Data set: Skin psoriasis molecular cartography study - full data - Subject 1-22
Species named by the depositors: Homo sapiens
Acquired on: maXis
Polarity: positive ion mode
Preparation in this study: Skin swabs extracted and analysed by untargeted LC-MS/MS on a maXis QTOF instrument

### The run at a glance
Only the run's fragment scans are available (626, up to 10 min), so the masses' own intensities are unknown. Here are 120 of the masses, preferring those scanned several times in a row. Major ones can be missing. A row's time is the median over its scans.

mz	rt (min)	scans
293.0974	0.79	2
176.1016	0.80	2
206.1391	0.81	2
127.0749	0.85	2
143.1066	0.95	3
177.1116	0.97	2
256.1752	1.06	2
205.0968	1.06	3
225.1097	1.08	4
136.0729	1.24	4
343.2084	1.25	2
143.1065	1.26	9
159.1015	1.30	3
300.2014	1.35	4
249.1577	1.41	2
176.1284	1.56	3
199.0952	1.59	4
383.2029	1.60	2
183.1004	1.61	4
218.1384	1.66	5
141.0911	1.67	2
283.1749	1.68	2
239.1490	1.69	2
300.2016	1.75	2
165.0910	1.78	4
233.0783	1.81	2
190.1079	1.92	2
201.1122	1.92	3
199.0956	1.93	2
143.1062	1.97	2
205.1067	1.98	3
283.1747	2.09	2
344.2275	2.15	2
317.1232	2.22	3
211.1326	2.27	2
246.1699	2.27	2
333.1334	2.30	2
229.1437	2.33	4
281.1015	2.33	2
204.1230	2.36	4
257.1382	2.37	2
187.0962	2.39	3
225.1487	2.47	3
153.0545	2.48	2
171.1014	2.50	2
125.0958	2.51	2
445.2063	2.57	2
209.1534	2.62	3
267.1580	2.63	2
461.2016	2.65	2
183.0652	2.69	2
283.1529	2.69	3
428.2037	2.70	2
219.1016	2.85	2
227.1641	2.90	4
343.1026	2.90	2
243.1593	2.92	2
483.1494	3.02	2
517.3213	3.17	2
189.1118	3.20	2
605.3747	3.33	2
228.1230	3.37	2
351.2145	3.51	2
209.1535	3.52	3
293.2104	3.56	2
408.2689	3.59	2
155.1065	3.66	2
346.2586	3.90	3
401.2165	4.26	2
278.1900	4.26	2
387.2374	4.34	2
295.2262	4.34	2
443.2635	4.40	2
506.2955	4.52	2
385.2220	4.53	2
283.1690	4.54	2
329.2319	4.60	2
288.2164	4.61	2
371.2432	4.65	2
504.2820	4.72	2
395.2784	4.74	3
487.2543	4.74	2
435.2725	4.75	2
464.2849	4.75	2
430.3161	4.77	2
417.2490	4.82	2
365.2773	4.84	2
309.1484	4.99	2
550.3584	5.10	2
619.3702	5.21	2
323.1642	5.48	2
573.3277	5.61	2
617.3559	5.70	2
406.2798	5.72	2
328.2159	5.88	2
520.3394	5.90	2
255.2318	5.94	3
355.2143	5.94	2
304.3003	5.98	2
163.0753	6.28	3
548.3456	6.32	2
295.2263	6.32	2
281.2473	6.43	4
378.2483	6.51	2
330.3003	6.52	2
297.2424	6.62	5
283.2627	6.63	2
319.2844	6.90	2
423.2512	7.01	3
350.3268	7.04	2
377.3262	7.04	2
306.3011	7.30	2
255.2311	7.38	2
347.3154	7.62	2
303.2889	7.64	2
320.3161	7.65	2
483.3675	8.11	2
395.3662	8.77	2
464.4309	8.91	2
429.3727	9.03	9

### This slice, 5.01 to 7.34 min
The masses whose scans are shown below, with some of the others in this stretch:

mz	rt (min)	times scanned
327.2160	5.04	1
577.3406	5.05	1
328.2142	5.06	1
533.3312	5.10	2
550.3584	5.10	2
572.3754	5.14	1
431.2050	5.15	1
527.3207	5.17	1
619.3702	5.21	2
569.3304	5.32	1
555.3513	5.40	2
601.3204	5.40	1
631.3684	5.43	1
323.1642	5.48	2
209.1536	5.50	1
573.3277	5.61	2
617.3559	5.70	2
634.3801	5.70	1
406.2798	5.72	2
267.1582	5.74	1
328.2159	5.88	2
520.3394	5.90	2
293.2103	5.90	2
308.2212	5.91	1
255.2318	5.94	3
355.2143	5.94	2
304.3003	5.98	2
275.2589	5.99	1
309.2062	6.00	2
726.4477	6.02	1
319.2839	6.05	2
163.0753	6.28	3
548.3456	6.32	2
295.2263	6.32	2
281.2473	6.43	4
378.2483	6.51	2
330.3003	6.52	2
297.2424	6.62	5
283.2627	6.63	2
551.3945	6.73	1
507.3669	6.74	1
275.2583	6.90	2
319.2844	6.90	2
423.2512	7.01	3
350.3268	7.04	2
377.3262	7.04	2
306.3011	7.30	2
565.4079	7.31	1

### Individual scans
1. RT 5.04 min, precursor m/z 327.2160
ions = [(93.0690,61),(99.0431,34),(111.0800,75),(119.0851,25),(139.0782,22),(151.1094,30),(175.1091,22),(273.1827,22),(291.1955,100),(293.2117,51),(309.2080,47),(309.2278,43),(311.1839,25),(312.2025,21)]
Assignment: Ion formula probably C18H31O5+.

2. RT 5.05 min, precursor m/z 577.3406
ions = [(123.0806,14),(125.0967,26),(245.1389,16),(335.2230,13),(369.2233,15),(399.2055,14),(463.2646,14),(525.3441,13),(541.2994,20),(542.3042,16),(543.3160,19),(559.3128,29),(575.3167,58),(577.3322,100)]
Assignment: Mass differences fit H2O + NH3 to 542.3042. Low-mass fragments fit 125.0967 C8H13O+.

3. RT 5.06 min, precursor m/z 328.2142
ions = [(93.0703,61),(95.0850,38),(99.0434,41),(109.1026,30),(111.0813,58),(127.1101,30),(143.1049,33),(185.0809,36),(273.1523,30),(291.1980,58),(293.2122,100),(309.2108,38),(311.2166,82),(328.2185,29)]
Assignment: Ion formula probably C17H30NO5+. A better scan would help confirm this.

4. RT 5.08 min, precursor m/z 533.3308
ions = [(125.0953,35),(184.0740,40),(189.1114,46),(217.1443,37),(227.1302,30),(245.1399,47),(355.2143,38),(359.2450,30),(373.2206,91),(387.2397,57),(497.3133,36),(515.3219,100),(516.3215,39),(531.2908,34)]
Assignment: Mass differences fit H2O to 515.3219. Ranked ion formulas (unconfirmed): C28H45N4O6+, score 0.11; C26H50N2O7P+, score 0.10.

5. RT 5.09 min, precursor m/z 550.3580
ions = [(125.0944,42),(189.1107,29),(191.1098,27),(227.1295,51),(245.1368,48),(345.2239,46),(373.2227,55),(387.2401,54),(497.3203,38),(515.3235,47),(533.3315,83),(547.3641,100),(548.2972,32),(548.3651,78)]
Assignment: Ion formula probably C27H52NO10+. This ion alone may not settle the call. Confidence 0.77.
Peak assignments:
  533.3315 C27H49O10+ loss of NH3
  515.3235 C27H47O9+ loss of H2O + NH3
  387.2401 C20H35O7+ loss of C7H17NO3
  373.2227 C19H33O7+ loss of C8H19NO3
  245.1368 C12H21O5+
  227.1295 C15H17NO+•
  189.1107 C9H17O4+

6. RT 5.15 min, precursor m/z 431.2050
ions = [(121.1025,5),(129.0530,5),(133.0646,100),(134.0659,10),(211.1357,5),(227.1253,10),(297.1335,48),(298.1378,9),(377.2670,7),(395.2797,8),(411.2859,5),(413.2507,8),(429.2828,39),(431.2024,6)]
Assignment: Ion formula probably C24H31O7+. A better scan would help confirm this. Confidence 0.86.
Peak assignments:
  431.2024 precursor
  297.1335 C15H21O6+ loss of C9H10O
  133.0646 C9H9O+

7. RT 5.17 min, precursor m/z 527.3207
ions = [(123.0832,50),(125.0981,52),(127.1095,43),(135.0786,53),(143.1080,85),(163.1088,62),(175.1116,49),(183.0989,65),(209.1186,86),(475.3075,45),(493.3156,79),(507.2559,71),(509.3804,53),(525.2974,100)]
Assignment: Ion formula probably C28H47O9+. Some main peaks are unassigned, so the spectrum may be mixed.

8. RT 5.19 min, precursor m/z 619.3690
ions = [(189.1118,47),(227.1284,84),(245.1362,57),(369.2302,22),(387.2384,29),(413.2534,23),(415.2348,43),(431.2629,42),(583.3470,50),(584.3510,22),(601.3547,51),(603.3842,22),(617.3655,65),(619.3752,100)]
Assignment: Mass differences fit 2 H2O to 583.3470.

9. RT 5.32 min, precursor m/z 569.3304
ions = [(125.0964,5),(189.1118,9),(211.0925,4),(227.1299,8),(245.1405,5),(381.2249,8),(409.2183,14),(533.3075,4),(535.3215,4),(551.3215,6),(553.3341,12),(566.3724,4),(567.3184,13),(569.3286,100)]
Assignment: The ion is C28H50NaO10+. This ion alone may not settle the call.

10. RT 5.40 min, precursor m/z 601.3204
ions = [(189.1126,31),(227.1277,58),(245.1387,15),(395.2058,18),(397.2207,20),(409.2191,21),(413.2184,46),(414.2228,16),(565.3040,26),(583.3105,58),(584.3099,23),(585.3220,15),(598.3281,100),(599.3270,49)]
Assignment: Mass differences fit H2O to 583.3105.

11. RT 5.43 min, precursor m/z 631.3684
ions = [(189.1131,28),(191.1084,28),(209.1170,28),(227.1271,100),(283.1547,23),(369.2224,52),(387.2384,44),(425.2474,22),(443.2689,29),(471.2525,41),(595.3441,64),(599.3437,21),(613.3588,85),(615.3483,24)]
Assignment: Mass differences fit H2O to 613.3588, CH4O to 599.3437, 2 H2O to 595.3441.

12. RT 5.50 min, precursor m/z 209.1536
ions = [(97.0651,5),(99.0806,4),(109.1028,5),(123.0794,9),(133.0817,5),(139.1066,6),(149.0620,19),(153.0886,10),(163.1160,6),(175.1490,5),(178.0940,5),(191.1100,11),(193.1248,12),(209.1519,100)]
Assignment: Ion formula probably C13H21O2+.

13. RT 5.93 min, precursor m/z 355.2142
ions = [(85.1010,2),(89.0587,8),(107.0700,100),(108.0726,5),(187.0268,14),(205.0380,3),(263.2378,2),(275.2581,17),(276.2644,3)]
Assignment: [M+H]+ of C16H34O6S; probably 2-(2-dodecoxyethoxy)ethyl hydrogen sulfate, CCCCCCCCCCCCOCCOCCOS(=O)(=O)O or a near isomer. Confidence 0.76.
Peak assignments:
  275.2581 C16H35O3+ loss of SO3
  187.0268 C4H11O6S+ loss of C12H24
  107.0700 C4H11O3+
  89.0587 C4H9O2+

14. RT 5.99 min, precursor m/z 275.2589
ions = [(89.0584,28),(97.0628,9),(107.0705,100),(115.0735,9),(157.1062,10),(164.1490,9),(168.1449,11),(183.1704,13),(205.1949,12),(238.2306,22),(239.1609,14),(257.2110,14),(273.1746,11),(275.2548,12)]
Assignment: Ion C16H35O3+, likely [M+H]+ of C16H34O3; structure open. A better scan would help confirm this. Confidence 0.77.
Candidates for C16H34O3 [M+H]+, with the chance of each:
  2-(2-dodecoxyethoxy)ethanol, CCCCCCCCCCCCOCCOCCO 28%
  none of these 72%
Peak assignments:
  275.2548 precursor
  205.1949 C15H25+
  107.0705 C4H11O3+ loss of C12H24

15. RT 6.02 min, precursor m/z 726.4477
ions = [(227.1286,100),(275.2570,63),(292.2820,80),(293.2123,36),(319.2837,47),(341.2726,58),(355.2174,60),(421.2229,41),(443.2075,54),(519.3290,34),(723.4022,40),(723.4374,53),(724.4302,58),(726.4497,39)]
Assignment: Elutes with scan 13, and the two masses fit one molecule, C16H34O6S, as [M+H]+ there and [2M+NH4]+ here. That would make the ion C32H72NO12S2+.

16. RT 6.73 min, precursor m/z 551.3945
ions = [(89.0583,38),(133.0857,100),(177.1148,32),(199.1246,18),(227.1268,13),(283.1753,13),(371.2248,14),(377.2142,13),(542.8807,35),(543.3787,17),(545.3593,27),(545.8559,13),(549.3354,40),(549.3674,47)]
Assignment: Ion formula probably C32H55O7+.

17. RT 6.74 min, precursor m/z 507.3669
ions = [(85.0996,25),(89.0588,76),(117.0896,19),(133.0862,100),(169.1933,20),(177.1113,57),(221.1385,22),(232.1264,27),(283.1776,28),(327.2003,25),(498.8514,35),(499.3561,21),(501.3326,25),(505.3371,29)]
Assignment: Low-mass fragments fit 89.0588 C4H9O2+.

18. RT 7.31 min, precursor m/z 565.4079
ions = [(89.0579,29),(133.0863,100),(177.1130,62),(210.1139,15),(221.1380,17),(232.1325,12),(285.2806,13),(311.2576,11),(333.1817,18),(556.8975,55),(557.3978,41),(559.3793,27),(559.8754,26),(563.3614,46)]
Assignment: Ion formula probably C40H53O2+. This spectrum alone may not be enough to confirm it. Some main peaks are unassigned, so the spectrum may be mixed.

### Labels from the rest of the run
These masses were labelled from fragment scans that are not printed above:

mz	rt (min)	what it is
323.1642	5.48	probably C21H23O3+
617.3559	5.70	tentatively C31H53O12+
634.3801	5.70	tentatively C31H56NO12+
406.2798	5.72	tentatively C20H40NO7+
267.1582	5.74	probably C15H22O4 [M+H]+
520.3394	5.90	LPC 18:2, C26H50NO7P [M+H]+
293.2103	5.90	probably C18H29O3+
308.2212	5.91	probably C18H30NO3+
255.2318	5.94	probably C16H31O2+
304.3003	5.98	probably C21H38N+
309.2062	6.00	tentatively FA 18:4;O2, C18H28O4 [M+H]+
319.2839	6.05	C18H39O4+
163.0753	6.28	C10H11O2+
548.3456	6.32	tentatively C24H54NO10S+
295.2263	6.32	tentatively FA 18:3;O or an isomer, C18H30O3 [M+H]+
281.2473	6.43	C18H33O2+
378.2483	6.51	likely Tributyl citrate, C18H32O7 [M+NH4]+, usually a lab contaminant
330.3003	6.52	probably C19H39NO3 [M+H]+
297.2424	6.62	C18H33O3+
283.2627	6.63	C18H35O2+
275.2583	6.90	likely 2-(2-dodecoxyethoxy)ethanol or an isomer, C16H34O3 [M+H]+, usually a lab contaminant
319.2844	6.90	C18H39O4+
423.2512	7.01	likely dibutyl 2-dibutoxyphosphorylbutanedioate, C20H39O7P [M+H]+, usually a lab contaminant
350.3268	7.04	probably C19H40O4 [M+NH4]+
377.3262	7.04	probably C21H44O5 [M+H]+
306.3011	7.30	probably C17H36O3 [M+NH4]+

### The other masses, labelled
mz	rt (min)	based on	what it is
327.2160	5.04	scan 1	tentatively C18H31O5+
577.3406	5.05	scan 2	not assigned
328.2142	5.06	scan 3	tentatively C17H30NO5+
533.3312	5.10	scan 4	not assigned
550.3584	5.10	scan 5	tentatively C27H52NO10+
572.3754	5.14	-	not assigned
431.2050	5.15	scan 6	tentatively C24H31O7+
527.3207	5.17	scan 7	tentatively C28H47O9+ (the spectrum may be mixed)
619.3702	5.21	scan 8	not assigned
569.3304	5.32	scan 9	probably C28H50NaO10+
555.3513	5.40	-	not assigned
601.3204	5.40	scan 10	not assigned
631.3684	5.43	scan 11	not assigned
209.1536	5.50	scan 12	tentatively C13H21O2+
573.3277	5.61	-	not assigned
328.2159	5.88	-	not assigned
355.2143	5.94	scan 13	likely 2-(2-dodecoxyethoxy)ethyl hydrogen sulfate or an isomer, C16H34O6S [M+H]+, usually a lab contaminant
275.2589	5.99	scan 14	probably C16H34O3 [M+H]+
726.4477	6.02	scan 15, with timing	probably [2M+NH4]+ of the molecule that gives 355.2143 (likely 2-(2-dodecoxyethoxy)ethyl hydrogen sulfate or an isomer), usually a lab contaminant
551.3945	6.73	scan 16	tentatively C32H55O7+
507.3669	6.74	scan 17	not assigned
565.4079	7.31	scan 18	tentatively C40H53O2+ (the spectrum may be mixed)

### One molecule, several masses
- At 5.94 min, 2 masses probably come from one molecule, likely 2-(2-dodecoxyethoxy)ethyl hydrogen sulfate or an isomer (C16H34O6S), usually a lab contaminant: 355.2143 [M+H]+ and 726.4477 [2M+NH4]+.